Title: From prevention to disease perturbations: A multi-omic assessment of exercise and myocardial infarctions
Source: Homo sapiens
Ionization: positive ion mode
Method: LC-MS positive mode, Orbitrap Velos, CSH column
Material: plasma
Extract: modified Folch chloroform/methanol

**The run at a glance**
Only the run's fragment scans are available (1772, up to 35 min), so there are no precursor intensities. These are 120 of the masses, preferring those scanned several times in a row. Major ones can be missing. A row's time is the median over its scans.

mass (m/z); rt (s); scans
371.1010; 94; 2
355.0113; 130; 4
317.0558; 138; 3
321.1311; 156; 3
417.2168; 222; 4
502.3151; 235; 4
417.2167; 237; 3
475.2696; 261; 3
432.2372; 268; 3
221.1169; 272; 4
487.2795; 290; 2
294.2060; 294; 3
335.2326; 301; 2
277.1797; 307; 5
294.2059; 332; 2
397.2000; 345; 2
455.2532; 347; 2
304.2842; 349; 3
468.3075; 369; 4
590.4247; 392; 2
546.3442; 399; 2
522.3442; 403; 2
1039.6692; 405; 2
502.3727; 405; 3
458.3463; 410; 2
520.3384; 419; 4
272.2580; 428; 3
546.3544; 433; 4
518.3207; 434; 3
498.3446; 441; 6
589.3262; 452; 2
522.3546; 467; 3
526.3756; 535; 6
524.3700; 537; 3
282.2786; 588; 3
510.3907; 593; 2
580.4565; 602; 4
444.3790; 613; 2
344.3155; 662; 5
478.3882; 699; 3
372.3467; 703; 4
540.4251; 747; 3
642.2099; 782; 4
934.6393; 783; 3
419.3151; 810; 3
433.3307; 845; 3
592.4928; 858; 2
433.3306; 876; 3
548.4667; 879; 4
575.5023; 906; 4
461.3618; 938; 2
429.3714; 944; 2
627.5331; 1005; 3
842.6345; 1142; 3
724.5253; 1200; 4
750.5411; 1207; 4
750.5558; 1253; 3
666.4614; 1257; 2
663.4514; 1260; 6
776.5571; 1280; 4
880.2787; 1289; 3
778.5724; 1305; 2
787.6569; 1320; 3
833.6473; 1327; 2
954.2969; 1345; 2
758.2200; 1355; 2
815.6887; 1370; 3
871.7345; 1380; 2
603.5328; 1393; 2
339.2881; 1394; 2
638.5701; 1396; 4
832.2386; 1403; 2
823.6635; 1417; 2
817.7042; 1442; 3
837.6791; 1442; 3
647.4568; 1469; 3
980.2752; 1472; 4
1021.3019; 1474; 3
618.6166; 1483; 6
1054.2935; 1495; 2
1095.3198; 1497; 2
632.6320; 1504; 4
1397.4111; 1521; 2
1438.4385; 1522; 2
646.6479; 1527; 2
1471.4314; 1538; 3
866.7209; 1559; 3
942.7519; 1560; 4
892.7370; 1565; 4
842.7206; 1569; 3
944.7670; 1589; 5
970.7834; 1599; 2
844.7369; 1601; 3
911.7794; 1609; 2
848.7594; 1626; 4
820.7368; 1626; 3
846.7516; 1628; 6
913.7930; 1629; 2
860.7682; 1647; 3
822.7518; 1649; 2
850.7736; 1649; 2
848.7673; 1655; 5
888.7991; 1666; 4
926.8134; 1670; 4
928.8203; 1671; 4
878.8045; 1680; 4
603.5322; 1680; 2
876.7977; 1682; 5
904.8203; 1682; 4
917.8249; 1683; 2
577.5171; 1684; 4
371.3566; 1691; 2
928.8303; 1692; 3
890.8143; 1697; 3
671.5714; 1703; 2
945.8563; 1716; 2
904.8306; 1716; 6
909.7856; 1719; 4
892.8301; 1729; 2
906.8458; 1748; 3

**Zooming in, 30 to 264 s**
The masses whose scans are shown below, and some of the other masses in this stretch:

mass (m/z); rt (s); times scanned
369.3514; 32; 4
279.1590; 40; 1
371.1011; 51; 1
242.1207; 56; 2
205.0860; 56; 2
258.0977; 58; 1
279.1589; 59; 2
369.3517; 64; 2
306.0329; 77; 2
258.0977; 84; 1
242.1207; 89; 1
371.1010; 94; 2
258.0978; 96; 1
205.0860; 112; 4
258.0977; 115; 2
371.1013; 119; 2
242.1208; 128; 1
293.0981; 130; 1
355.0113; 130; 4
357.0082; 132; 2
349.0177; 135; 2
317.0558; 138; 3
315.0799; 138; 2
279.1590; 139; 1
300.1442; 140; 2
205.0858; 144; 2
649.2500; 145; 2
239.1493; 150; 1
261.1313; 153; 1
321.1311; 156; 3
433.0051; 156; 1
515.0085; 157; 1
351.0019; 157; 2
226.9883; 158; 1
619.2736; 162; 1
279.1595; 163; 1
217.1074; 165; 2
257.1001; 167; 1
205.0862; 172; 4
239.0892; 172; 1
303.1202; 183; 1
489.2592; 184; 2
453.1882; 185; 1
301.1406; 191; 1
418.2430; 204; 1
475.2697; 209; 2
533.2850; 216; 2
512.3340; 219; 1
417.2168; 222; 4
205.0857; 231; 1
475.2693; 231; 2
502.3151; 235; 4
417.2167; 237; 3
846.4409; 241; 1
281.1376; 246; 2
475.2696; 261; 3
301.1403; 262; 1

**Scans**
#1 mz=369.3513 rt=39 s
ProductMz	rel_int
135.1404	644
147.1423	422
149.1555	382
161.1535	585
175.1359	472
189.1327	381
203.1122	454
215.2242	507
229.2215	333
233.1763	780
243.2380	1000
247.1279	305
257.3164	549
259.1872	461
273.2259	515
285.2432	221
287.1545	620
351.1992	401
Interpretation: Ion formula C27H45+; adduct and structure open. This scan alone may not settle the call. Much of the strong signal is not assigned to this ion.

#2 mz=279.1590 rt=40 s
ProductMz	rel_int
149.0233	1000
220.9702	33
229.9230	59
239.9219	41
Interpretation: Tentative formulas, best first: C16H23O4+ 0.12.

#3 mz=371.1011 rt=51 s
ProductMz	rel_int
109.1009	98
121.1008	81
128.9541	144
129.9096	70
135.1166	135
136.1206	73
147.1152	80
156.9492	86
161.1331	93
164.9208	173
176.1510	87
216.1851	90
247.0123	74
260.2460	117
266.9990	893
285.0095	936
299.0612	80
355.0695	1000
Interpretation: Reads as siloxane background ion.

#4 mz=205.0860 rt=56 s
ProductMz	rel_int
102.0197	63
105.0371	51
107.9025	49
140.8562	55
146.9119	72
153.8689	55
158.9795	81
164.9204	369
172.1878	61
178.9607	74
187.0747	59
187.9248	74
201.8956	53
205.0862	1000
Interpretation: Ion formula probably C12H13O3+. This scan alone may not settle the call.

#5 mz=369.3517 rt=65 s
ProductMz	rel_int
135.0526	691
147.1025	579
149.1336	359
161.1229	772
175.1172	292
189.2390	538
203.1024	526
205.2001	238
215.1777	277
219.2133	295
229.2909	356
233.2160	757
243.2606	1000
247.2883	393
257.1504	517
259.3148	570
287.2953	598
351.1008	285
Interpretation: Ion formula C27H45+; adduct and structure open. This scan alone may not settle the call. Much of the strong signal is not assigned to this ion.

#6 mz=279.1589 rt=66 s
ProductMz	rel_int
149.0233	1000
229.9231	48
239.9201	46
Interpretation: Likely formula C16H22O4 ([M+H]+, ion C16H23O4+). Class: Benzene and substituted derivatives. This scan alone may not settle the call.
Peaks:
149.0233 = C8H5O3+
Possible structures for C16H22O4 [M+H]+ (probability):
Dibutyl phthalate, CCCCOC(=O)c1ccccc1C(=O)OCCCC (29%)
Diisobutyl phthalate, CC(C)COC(=O)c1ccccc1C(=O)OCC(C)C (9%)
MEHP, CCCCC(CC)COC(=O)c1ccccc1C(=O)O (6%)
Octyl hydrogen phthalate, CCCCCCCCOC(=O)c1ccccc1C(=O)O (4%)
other (52%)

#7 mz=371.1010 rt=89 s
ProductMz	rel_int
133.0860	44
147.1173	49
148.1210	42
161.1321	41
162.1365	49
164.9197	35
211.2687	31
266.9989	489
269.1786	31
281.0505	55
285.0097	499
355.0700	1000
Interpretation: Reads as siloxane background ion.

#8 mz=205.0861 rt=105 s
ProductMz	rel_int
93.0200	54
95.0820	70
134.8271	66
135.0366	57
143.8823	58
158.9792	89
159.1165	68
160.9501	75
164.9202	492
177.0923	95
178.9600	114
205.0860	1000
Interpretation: Ion formula probably C12H13O3+. This scan alone may not settle the call.

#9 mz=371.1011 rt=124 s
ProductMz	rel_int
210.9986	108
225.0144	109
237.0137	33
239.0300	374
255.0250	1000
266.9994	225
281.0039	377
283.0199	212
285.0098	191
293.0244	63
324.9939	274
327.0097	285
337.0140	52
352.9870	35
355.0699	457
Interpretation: Reads as siloxane background ion. This scan alone may not settle the call.

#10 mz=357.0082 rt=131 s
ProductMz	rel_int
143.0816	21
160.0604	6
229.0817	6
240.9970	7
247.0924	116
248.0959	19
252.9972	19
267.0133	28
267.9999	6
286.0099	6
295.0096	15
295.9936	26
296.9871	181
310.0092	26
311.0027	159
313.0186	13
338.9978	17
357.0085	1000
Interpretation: Neutral losses: CH2O2 to 311.0027, C2H4O2 to 296.9871. Low-mass fragments fit 143.0816 C6H11N2O2+.

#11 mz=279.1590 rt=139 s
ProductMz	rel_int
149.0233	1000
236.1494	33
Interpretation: Likely formula C16H22O4 ([M+H]+, ion C16H23O4+). Class: Benzene and substituted derivatives.
Peaks:
149.0233 = C8H5O3+
Possible structures for C16H22O4 [M+H]+ (probability):
Dibutyl phthalate, CCCCOC(=O)c1ccccc1C(=O)OCCCC (27%)
Octyl hydrogen phthalate, CCCCCCCCOC(=O)c1ccccc1C(=O)O (4%)
Diisobutyl phthalate, CC(C)COC(=O)c1ccccc1C(=O)OCC(C)C (4%)
other (65%)

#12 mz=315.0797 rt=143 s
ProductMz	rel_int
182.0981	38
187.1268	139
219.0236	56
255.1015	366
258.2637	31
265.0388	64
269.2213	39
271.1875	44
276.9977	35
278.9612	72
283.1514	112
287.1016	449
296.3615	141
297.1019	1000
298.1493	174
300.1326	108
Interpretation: Ion formula C10H16N2NaO8+; adduct and structure open. Another ion of the same compound would help confirm this. Much of the strong signal is not assigned to this ion.

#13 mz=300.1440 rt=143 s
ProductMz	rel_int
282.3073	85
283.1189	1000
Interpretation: Ion formula probably C15H18N5O2+.
Peaks:
283.1189 = C15H15N4O2+

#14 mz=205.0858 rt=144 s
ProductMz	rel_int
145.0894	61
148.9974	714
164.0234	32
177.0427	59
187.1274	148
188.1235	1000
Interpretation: Ion formula probably C12H13O3+. This scan alone may not settle the call. Much of the strong signal is not assigned to this ion.

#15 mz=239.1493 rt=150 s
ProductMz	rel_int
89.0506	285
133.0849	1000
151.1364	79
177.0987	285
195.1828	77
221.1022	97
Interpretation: [M+H]+ of C10H22O6, probably pentaethylene glycol, OCCOCCOCCOCCOCCO. Class: Organooxygen compounds. This scan alone may not settle the call.
Peaks:
133.0849 = C6H13O3+
Possible structures for C10H22O6 [M+H]+ (probability):
pentaethylene glycol, OCCOCCOCCOCCOCCO (77%)
other (23%)

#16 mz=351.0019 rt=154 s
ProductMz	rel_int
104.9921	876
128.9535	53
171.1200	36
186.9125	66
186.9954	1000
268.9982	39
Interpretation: Likely salt cluster ion: C8H12O8Na5+.

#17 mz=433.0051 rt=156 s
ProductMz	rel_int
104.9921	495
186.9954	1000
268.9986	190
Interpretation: Likely salt cluster ion: C10H15O10Na6+.

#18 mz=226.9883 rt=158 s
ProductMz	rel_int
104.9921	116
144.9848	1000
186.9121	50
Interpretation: Likely salt cluster ion: C4H7O5Na4+.

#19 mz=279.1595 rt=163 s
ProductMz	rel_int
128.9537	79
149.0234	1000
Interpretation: Likely formula C16H22O4 ([M+H]+, ion C16H23O4+). Class: Benzene and substituted derivatives.
Peaks:
149.0234 = C8H5O3+

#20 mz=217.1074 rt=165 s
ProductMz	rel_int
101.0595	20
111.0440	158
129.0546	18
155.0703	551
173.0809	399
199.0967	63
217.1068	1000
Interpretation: Tentative formulas, best first: C10H17O5+ 0.85. Top candidate: [M+H]+ of C10H16O5. If C10H17O5+: fragment formulas: 199.0967 C10H15O4+, 173.0809 C8H13O4+, 155.0703 C8H11O3+, 111.0440 C6H7O2+. Neutral losses: H2O to 199.0967.

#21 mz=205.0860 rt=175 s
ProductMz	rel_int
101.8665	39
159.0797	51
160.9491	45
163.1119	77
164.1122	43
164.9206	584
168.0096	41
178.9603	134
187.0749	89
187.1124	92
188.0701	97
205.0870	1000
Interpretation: Ion formula probably C12H13O3+. This scan alone may not settle the call.

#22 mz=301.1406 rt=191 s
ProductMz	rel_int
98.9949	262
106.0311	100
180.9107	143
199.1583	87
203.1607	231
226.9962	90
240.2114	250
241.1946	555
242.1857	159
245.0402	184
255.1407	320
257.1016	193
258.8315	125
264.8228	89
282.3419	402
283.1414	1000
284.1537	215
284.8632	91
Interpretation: Ion formula probably C16H22NaO4+. Another ion of the same compound would help confirm this.

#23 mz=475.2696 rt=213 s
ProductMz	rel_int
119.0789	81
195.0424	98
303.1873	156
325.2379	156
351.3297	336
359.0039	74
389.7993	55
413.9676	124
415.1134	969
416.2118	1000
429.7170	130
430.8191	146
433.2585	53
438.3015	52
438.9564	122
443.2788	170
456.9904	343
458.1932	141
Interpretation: Ion formula probably C28H35N4O3+. This scan alone may not settle the call. Much of the strong signal is not assigned to this ion.

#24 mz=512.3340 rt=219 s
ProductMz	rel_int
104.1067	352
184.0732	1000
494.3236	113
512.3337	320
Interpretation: Tentatively the lipid LPC 16:0;O (C24H50NO8P, [M+H]+).
Peaks:
104.1067 = C5H14NO+
184.0732 = C5H15NO4P+
494.3236 = C24H49NO7P+
512.3337 = C24H51NO8P+ precursor

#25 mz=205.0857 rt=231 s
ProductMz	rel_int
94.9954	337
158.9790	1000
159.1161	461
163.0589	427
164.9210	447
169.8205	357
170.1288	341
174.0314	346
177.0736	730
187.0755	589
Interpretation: Ion formula C12H13O3+; adduct and structure open. This scan alone may not settle the call.

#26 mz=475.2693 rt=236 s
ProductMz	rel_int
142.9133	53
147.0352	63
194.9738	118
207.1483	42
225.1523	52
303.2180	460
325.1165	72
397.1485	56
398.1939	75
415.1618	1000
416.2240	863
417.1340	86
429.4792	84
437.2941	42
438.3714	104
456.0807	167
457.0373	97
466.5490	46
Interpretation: Ion formula probably C28H35N4O3+. This scan alone may not settle the call.

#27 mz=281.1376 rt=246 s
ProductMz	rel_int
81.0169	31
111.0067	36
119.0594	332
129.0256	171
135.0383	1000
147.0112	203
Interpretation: Ion formula C15H21O5+; adduct and structure open. This scan alone may not settle the call. Much of the strong signal is not assigned to this ion.

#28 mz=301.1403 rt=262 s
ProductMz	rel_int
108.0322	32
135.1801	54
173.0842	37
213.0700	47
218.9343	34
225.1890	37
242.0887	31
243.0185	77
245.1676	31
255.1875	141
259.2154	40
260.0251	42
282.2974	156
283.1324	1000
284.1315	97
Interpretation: Ion formula probably C16H22NaO4+. This scan alone may not settle the call.

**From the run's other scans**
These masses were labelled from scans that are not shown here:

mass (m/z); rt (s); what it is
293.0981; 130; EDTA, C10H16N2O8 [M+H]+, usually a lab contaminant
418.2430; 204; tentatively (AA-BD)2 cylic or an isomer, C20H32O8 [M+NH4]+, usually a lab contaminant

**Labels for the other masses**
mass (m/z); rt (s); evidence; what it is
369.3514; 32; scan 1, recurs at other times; probably C27H45+ (the spectrum may be mixed) (perhaps background, or a peak's tail)
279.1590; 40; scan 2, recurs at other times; unassigned (perhaps background, or a peak's tail)
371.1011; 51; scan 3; probably a siloxane background ion
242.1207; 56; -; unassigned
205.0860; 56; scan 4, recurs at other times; tentatively C12H13O3+ (perhaps background, or a peak's tail)
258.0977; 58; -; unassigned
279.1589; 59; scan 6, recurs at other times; probably C16H22O4 [M+H]+ (perhaps background, or a peak's tail)
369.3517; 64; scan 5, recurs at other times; probably C27H45+ (the spectrum may be mixed) (perhaps background, or a peak's tail)
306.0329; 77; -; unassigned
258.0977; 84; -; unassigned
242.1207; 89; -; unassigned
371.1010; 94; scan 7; probably a siloxane background ion
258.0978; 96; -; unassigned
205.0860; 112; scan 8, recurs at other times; tentatively C12H13O3+ (perhaps background, or a peak's tail)
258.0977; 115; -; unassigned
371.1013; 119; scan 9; probably a siloxane background ion
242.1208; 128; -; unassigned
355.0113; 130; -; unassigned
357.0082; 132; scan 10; unassigned
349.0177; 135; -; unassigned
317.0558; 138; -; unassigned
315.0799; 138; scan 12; probably C10H16N2NaO8+ (the spectrum may be mixed)
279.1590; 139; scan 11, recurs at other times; probably C16H22O4 [M+H]+ (perhaps background, or a peak's tail)
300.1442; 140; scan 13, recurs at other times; tentatively C15H18N5O2+ (perhaps background, or a peak's tail)
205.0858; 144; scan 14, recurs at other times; tentatively C12H13O3+ (the spectrum may be mixed) (perhaps background, or a peak's tail)
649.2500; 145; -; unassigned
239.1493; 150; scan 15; likely pentaethylene glycol, C10H22O6 [M+H]+, usually a lab contaminant
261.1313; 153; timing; probably [M+Na]+ of the molecule that gives 239.1493 (likely pentaethylene glycol), usually a lab contaminant
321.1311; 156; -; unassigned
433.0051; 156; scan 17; probably a salt cluster ion
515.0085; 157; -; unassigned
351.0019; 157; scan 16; probably a salt cluster ion
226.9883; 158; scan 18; probably a salt cluster ion
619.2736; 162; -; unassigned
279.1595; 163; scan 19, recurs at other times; probably C16H22O4 [M+H]+ (perhaps background, or a peak's tail)
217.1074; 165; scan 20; unassigned
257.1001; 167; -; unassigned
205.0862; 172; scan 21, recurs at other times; tentatively C12H13O3+ (perhaps background, or a peak's tail)
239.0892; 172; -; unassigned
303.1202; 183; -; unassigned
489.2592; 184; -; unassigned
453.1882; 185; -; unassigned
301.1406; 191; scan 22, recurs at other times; tentatively C16H22NaO4+ (perhaps background, or a peak's tail)
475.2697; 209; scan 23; tentatively C28H35N4O3+ (the spectrum may be mixed)
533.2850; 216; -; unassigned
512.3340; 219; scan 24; tentatively LPC 16:0;O, C24H50NO8P [M+H]+
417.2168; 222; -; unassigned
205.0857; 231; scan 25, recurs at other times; probably C12H13O3+ (perhaps background, or a peak's tail)
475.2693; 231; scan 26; tentatively C28H35N4O3+
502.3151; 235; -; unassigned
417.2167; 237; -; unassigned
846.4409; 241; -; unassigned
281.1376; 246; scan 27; probably C15H21O5+ (the spectrum may be mixed)
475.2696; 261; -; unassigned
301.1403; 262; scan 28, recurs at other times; tentatively C16H22NaO4+ (perhaps background, or a peak's tail)

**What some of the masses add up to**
- At 150 s, 2 masses probably come from one molecule, likely pentaethylene glycol (C10H22O6), usually a lab contaminant: 239.1493 [M+H]+ and 261.1313 [M+Na]+.